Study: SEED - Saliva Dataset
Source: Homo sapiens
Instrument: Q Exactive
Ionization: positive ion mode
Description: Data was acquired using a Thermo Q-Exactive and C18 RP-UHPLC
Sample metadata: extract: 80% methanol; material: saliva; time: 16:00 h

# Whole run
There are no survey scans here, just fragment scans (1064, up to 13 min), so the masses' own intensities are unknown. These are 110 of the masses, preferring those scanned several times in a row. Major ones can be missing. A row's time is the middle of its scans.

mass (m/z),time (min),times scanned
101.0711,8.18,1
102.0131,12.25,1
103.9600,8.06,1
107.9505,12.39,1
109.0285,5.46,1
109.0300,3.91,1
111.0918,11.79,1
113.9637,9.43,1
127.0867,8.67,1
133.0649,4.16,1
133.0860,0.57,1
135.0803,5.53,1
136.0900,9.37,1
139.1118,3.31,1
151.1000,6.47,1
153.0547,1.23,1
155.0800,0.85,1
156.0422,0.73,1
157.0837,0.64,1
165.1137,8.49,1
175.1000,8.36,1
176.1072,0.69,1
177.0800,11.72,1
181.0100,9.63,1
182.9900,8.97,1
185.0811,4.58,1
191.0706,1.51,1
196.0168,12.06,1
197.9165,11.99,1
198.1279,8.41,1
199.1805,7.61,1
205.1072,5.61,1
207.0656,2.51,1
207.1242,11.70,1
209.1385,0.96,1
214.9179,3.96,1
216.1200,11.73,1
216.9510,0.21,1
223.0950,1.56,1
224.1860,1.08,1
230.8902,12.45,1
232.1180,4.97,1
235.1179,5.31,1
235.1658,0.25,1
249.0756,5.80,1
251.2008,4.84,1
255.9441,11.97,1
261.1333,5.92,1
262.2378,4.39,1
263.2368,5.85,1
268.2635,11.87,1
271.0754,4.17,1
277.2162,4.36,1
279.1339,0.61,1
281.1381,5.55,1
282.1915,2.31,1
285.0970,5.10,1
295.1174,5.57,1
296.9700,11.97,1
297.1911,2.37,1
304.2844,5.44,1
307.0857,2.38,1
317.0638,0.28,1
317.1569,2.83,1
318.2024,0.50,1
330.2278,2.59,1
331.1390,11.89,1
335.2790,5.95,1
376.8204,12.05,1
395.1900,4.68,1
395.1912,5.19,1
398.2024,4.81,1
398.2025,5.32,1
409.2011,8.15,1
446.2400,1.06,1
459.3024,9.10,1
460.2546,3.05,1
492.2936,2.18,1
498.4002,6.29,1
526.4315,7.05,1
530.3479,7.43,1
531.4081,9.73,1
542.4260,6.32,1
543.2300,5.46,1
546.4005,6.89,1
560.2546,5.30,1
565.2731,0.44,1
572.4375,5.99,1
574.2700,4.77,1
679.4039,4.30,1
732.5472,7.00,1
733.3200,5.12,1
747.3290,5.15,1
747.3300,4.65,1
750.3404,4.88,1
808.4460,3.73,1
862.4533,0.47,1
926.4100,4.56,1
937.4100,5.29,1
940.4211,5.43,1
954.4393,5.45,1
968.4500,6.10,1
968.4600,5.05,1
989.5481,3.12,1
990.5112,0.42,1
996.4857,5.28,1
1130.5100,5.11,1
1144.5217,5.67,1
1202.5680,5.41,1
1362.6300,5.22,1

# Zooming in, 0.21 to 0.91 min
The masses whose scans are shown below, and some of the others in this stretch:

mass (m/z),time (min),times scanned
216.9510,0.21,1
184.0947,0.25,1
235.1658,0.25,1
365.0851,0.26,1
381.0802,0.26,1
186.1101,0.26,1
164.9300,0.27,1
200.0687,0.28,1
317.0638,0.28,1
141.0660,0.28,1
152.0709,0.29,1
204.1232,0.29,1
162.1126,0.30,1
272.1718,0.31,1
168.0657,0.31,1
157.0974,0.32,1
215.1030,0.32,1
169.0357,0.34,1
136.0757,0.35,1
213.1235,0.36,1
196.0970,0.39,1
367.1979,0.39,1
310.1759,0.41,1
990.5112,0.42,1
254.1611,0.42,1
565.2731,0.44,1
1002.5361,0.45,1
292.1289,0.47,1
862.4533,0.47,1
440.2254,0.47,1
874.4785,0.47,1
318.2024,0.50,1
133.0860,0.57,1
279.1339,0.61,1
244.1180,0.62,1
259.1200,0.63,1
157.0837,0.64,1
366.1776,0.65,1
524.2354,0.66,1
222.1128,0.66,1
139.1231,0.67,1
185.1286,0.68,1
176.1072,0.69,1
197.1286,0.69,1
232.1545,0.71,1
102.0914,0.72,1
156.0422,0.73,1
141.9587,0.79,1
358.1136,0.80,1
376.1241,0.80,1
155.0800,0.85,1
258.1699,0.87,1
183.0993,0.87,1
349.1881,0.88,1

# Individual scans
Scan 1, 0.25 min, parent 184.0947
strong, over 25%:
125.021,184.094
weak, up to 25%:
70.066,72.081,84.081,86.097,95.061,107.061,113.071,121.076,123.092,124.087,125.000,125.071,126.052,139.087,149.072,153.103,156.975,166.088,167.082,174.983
Tentatively Carnitine, C[N+](C)(C)CC(O)CC(=O)O (C7H15NO3, [M+Na]+).
Peak assignments: 72.081 C4H10N+ (loss of C3H5NaO3); 86.097 C5H12N+ (loss of C2H3NaO3); 125.021 C4H6NaO3+ (loss of C3H9N); 184.094 C7H15NNaO3+ precursor
Chance of each structure: Carnitine, C[N+](C)(C)CC(O)CC(=O)O as [M+Na]+: 66%; C[N+](C)(C)C(CO)CC(=O)[O-] as [M+Na]+ (in silico): 3%; other: 31%

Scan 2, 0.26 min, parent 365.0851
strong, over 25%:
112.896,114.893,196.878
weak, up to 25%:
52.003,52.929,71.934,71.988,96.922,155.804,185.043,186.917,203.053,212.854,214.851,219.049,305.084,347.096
Best ion formula, uncertain: C15H18NaO9+. This scan alone may not settle the call.

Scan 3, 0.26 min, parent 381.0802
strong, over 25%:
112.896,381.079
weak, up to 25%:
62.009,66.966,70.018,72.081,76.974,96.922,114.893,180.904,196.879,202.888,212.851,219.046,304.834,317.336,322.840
Likely inorganic or metal-containing ion.

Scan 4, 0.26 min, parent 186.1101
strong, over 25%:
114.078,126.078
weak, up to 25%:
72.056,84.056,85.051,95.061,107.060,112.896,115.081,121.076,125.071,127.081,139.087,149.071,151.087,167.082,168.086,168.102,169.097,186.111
The ion is C7H17NNaO3+. This ion alone may not settle the call. Some main peaks are unassigned, so the spectrum may be mixed.

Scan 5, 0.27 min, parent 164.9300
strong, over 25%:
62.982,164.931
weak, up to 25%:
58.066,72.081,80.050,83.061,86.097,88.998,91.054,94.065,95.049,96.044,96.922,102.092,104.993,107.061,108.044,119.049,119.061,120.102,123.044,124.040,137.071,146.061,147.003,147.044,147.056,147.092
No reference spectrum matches. Formula: undetermined.

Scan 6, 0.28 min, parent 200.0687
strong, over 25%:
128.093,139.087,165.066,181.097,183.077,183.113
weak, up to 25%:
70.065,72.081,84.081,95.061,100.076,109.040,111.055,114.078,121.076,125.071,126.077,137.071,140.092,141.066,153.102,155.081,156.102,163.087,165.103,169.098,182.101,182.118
Appears at about the same time as scan 1, and together they fit one molecule, C7H15NO3, as [M+Na]+ there and [M+K]+ here. So this ion is probably C7H15KNO3+.

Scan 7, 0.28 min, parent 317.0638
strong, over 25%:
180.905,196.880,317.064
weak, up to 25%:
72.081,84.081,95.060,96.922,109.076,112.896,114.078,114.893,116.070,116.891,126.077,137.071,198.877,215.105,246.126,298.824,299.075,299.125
Likely inorganic or metal-containing ion.

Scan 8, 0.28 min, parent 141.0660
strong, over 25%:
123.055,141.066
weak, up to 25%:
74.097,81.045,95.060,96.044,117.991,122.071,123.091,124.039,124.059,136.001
Tentatively imidazole propionate, O=C(O)CCc1c[nH]cn1 (C6H8N2O2, [M+H]+). Likely class: Azoles.
Peak assignments: 81.045 C4H5N2+ (loss of C2H4O2); 95.060 C5H7N2+ (loss of CH2O2); 96.044 C5H6NO+ (loss of CH3NO); 123.055 C6H7N2O+ (loss of H2O); 124.039 C6H6NO2+ (loss of NH3); 141.066 C6H9N2O2+ precursor
Chance of each structure for C6H8N2O2 [M+H]+: imidazole propionate, O=C(O)CCc1c[nH]cn1: 52%; 2-(1,2-dihydropyrazin-2-yl)acetic acid, O=C(O)CC1C=NC=CN1: 5%; other: 43%

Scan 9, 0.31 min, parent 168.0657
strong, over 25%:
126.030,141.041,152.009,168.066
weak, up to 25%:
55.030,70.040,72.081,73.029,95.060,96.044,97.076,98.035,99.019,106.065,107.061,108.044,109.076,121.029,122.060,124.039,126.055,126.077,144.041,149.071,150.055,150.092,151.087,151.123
Best ion formula, uncertain: C8H10NO3+.

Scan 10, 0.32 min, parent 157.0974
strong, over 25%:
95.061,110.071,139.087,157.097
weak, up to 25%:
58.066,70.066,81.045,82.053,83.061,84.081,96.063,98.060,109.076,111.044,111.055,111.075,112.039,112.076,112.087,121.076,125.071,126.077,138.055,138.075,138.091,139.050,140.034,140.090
C7H13N2O2+; most likely C7H12N2O2 as [M+H]+. No structure assigned.
Peak assignments: 58.066 C3H8N+ (loss of C4H5NO2); 70.066 C4H8N+ (loss of C3H5NO2); 81.045 C4H5N2+ (loss of C3H8O2); 83.061 C4H7N2+ (loss of C3H6O2); 95.061 C5H7N2+ (loss of C2H6O2); 98.060 C5H8NO+ (loss of C2H5NO); 109.076 C6H9N2+ (loss of CH4O2); 111.055 C5H7N2O+ (loss of C2H6O); 112.039 C5H6NO2+ (loss of C2H7N); 112.076 C6H10NO+ (loss of CH3NO); 121.076 C7H9N2+ (loss of 2 H2O); 125.071 C6H9N2O+ (loss of CH4O); 139.087 C7H11N2O+ (loss of H2O); 157.097 C7H13N2O2+ precursor

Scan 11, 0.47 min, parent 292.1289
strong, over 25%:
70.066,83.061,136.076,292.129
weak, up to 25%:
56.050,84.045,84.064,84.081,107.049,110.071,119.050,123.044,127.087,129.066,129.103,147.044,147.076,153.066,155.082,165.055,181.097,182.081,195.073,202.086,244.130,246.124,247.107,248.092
The ion is C14H18N3O4+.
Peak assignments: 70.066 C4H8N+; 83.061 C4H7N2+; 84.045 C4H6NO+; 129.066 C5H9N2O2+ (loss of C9H9NO2); 136.076 C8H10NO+ (loss of C6H8N2O3); 165.055 C9H9O3+ (loss of C5H9N3O); 182.081 C9H12NO3+ (loss of C5H6N2O); 246.124 C13H16N3O2+ (loss of CH2O2); 247.107 C13H15N2O3+ (loss of CH3NO); 292.129 C14H18N3O4+ precursor

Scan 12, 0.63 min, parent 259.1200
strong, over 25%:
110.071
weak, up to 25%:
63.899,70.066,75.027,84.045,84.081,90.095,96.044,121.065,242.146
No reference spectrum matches. Formula candidates: C13H15N4O2+, score 0.23. Fragments with one fitting formula: 121.065 C8H9O+, 110.071 C5H8N3+, 96.044 C5H6NO+, 84.081 C5H10N+, 84.045 C4H6NO+, 70.066 C4H8N+. Commonly read as 110.071 (histidine immonium), 70.066 (proline immonium), though other structures fit.

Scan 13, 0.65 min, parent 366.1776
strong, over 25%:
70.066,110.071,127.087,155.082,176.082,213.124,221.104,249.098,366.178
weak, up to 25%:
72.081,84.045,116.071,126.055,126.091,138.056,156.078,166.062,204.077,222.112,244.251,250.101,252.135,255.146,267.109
The ion is C16H24N5O5+. Likely class: Polypeptides.
Peak assignments: 70.066 C4H8N+; 110.071 C5H8N3+; 126.055 C6H8NO2+; 127.087 C6H11N2O+; 155.082 C7H11N2O2+; 166.062 C7H8N3O2+; 176.082 C9H10N3O+ (loss of C7H14N2O4); 204.077 C10H10N3O2+ (loss of C6H14N2O3); 213.124 C10H17N2O3+ (loss of C6H7N3O2); 221.104 C10H13N4O2+ (loss of C6H11NO3); 249.098 C11H13N4O3+ (loss of C5H11NO2); 252.135 C12H18N3O3+ (loss of C4H6N2O2); 366.178 C16H24N5O5+ precursor
Chance of each structure: CC(C)C(NC(=O)C(Cc1cnc[nH]1)NC(=O)C(N)CCC(=O)O)C(=O)O as [M+H-H2O]+: 14%; CC(C)C(NC(=O)C(Cc1cnc[nH]1)NC(=O)C1CCC(=O)N1)C(=O)O as [M+H]+ (in silico): 12%; other: 74%

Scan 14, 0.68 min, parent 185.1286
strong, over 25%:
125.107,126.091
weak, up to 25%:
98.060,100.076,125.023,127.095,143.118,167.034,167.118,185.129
The ion is C9H17N2O2+. Likely class: Pyrrolidines.
Peak assignments: 98.060 C5H8NO+ (loss of C4H9NO); 100.076 C5H10NO+ (loss of C4H7NO); 125.107 C7H13N2+ (loss of C2H4O2); 126.091 C7H12NO+ (loss of C2H5NO); 143.118 C7H15N2O+ (loss of C2H2O); 185.129 C9H17N2O2+ precursor

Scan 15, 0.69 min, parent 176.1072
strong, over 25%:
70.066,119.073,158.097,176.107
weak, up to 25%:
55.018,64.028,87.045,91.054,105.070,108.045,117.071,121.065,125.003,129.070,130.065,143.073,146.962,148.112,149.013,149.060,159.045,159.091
The ion is C11H14NO+. May be an in-source fragment.
Peak assignments: 55.018 C3H3O+ (loss of C8H11N); 70.066 C4H8N+ (loss of C7H6O); 91.054 C7H7+ (loss of C4H7NO); 105.070 C8H9+ (loss of C3H5NO); 108.045 C6H6NO+ (loss of C5H8); 117.071 C9H9+ (loss of C2H5NO); 119.073 C8H9N+•; 121.065 C8H9O+ (loss of C3H5N); 129.070 C10H9+ (loss of CH5NO); 130.065 C9H8N+ (loss of C2H6O); 148.112 C10H14N+ (loss of CO); 158.097 C11H12N+ (loss of H2O); 176.107 C11H14NO+ precursor

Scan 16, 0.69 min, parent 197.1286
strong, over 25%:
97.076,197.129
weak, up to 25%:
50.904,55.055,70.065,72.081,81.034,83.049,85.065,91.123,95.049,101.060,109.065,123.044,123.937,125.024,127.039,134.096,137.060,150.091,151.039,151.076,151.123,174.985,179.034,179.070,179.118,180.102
The ion is C10H17N2O2+.
Peak assignments: 55.055 C4H7+ (loss of C6H10N2O2); 72.081 C4H10N+ (loss of C6H7NO2); 83.049 C5H7O+ (loss of C5H10N2O); 97.076 C5H9N2+ (loss of C5H8O2); 101.060 C5H9O2+ (loss of C5H8N2); 123.044 C7H7O2+ (loss of C3H10N2); 134.096 C9H12N+ (loss of CH5NO2); 137.060 C8H9O2+ (loss of C2H8N2); 151.076 C9H11O2+ (loss of CH6N2); 151.123 C9H15N2+ (loss of CH2O2); 179.118 C10H15N2O+ (loss of H2O); 180.102 C10H14NO2+ (loss of NH3); 197.129 C10H17N2O2+ precursor

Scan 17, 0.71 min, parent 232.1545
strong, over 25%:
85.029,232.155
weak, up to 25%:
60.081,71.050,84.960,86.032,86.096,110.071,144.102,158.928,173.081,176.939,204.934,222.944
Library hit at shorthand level: CAR 4:0 | C11H22NO4 | [M]+. Belongs to acylcarnitine.
Peak assignments: 60.081 C3H10N+ (loss of C8H12O4); 71.050 C4H7O+ (loss of C7H15NO3); 85.029 C4H5O2+ (loss of C7H17NO2); 144.102 C7H14NO2+ (loss of C4H8O2); 173.081 C8H13O4+ (loss of C3H9N); 232.155 C11H22NO4+ precursor

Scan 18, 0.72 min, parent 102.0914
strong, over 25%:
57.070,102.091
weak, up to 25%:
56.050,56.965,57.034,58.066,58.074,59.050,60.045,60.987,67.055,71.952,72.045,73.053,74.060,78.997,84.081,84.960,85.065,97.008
The ion is C5H12NO+. May be an in-source fragment.
Peak assignments: 57.034 C3H5O+ (loss of C2H7N); 57.070 C4H9+ (loss of CH3NO); 67.055 C5H7+ (loss of H2O + NH3); 84.081 C5H10N+ (loss of H2O); 85.065 C5H9O+ (loss of NH3); 102.091 C5H12NO+ precursor

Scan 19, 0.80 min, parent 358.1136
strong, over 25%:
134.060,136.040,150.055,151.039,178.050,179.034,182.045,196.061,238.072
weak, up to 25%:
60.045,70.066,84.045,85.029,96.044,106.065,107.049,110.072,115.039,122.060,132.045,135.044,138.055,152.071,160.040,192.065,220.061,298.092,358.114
The ion is C15H20NO9+. Likely class: Carboxylic acids and derivatives.
Peak assignments: 60.045 C2H6NO+; 70.066 C4H8N+; 84.045 C4H6NO+; 85.029 C4H5O2+; 96.044 C5H6NO+; 106.065 C7H8N+; 107.049 C7H7O+; 115.039 C5H7O3+; 122.060 C7H8NO+; 132.045 C8H6NO+; 134.060 C8H8NO+; 135.044 C8H7O2+; 136.040 C7H6NO2+; 138.055 C7H8NO2+; 150.055 C8H8NO2+; 151.039 C8H7O3+; 152.071 C8H10NO2+; 160.040 C9H6NO2+ (loss of C6H14O7); 178.050 C9H8NO3+ (loss of C6H12O6); 179.034 C9H7O4+ (loss of C6H13NO5); 182.045 C8H8NO4+ (loss of C7H12O5); 192.065 C10H10NO3+ (loss of C5H10O6); 196.061 C9H10NO4+ (loss of C6H10O5); 220.061 C11H10NO4+ (loss of C4H10O5); 238.072 C11H12NO5+ (loss of C4H8O4); 298.092 C13H16NO7+ (loss of C2H4O2); 358.114 C15H20NO9+ precursor

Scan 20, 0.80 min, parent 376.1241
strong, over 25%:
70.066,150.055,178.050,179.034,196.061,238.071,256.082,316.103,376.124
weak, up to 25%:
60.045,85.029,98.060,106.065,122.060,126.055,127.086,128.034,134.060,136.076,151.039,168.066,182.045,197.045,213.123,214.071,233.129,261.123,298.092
The ion is C15H22NO10+.
Peak assignments: 60.045 C2H6NO+; 70.066 C4H8N+; 85.029 C4H5O2+; 98.060 C5H8NO+; 106.065 C7H8N+; 122.060 C7H8NO+; 126.055 C6H8NO2+; 128.034 C5H6NO3+; 134.060 C8H8NO+; 136.076 C8H10NO+; 150.055 C8H8NO2+; 151.039 C8H7O3+; 168.066 C8H10NO3+; 178.050 C9H8NO3+ (loss of C6H14O7); 179.034 C9H7O4+ (loss of C6H15NO6); 182.045 C8H8NO4+ (loss of C7H14O6); 196.061 C9H10NO4+ (loss of C6H12O6); 197.045 C9H9O5+ (loss of C6H13NO5); 214.071 C9H12NO5+ (loss of C6H10O5); 238.071 C11H12NO5+ (loss of C4H10O5); 256.082 C11H14NO6+ (loss of C4H8O4); 298.092 C13H16NO7+ (loss of C2H6O3); 316.103 C13H18NO8+ (loss of C2H4O2); 376.124 C15H22NO10+ precursor

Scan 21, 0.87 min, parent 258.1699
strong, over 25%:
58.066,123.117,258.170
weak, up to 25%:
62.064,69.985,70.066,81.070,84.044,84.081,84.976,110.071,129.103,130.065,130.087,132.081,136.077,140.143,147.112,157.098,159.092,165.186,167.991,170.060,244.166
C13H24NO4+; most likely C13H23NO4 as [M+H]+. No structure assigned.
Peak assignments: 58.066 C3H8N+; 70.066 C4H8N+ (loss of C9H16O4); 81.070 C6H9+ (loss of C7H15NO4); 84.081 C5H10N+ (loss of C8H14O4); 123.117 C9H15+ (loss of C4H9NO4); 132.081 C9H10N+; 258.170 C13H24NO4+ precursor
Chance of each structure for C13H23NO4 [M+H]+: 4-oxo-4-(2,2,6,6-tetramethylpiperidin-4-yl)oxybutanoic acid, CC1(C)CC(OC(=O)CCC(=O)O)CC(C)(C)N1: 37%; COC(=O)CC(=O)OC1CC(C)(C)NC(C)(C)C1: 3%; other: 60%

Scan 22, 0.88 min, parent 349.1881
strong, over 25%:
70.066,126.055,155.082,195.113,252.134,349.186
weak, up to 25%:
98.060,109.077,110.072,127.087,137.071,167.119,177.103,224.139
C17H25N4O4+; most likely C17H24N4O4 as [M+H]+. No structure assigned.
Peak assignments: 70.066 C4H8N+; 98.060 C5H8NO+; 109.077 C6H9N2+; 110.072 C5H8N3+; 126.055 C6H8NO2+; 127.087 C6H11N2O+; 137.071 C7H9N2O+; 155.082 C7H11N2O2+ (loss of C10H14N2O2); 167.119 C9H15N2O+ (loss of C8H10N2O3); 177.103 C10H13N2O+ (loss of C7H12N2O3); 195.113 C10H15N2O2+ (loss of C7H10N2O2); 224.139 C11H18N3O2+ (loss of C6H7NO2); 252.134 C12H18N3O3+ (loss of C5H7NO); 349.186 C17H25N4O4+ precursor
Chance of each structure: O=C1NCC(=O)N2CCCC2C(=O)N2CCCC2C(=O)N2CCCC12 as [M+H]+ (in silico): 14%; O=C(O)C1CCCN1C(=O)CNC(=O)C1CCCN1C(=O)C1CCCN1 as [M+H-H2O]+ (in silico): 4%; other: 82%

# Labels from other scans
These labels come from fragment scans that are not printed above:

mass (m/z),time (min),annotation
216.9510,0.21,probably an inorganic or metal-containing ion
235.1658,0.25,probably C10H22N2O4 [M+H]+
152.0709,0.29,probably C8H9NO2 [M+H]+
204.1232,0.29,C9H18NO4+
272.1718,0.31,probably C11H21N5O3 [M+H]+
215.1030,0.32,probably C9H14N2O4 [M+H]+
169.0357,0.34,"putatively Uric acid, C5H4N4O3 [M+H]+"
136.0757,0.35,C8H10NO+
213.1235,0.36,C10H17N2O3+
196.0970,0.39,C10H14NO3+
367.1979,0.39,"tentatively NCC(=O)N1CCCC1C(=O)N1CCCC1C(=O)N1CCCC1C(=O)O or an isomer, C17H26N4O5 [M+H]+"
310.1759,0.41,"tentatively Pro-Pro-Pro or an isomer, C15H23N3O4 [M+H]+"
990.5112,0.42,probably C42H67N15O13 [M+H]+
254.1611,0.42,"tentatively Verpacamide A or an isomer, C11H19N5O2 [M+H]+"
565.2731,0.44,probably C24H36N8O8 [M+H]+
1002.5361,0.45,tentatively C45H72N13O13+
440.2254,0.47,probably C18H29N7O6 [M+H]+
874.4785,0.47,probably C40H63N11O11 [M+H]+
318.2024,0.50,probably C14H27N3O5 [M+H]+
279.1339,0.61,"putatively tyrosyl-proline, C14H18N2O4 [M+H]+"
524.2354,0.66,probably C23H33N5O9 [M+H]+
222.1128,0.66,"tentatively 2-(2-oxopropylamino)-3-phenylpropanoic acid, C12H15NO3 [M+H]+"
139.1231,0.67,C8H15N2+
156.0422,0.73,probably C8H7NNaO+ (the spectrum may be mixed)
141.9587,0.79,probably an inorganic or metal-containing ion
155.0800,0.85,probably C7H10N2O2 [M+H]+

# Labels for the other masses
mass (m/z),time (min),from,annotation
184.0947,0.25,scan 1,"tentatively Carnitine, C7H15NO3 [M+Na]+"
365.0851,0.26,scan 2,tentatively C15H18NaO9+
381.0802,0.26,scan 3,probably an inorganic or metal-containing ion
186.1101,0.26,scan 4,probably C7H17NNaO3+ (the spectrum may be mixed)
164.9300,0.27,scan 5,no label
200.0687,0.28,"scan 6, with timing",probably [M+K]+ of the molecule that gives 184.0947 (tentatively Carnitine)
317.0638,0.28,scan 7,probably an inorganic or metal-containing ion
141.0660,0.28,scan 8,"tentatively imidazole propionate, C6H8N2O2 [M+H]+"
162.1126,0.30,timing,probably [M+H]+ of the molecule that gives 184.0947 (tentatively Carnitine)
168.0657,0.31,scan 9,tentatively C8H10NO3+
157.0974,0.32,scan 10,probably C7H12N2O2 [M+H]+
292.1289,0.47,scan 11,C14H18N3O4+
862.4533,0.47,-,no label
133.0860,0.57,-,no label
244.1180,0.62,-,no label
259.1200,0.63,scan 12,no label
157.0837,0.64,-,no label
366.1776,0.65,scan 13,C16H24N5O5+
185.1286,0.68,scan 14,C9H17N2O2+
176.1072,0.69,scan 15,C11H14NO+
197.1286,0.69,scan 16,C10H17N2O2+
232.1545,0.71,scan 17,"putatively CAR 4:0, C11H22NO4 [M]+"
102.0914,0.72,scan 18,C5H12NO+
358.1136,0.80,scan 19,C15H20NO9+
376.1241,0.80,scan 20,C15H22NO10+
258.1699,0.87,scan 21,probably C13H23NO4 [M+H]+
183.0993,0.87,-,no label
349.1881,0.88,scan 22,probably C17H24N4O4 [M+H]+

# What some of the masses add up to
- At 0.25 min, 3 masses probably come from one molecule, tentatively Carnitine (C7H15NO3): 184.0947 [M+Na]+, 162.1126 [M+H]+ and 200.0687 [M+K]+.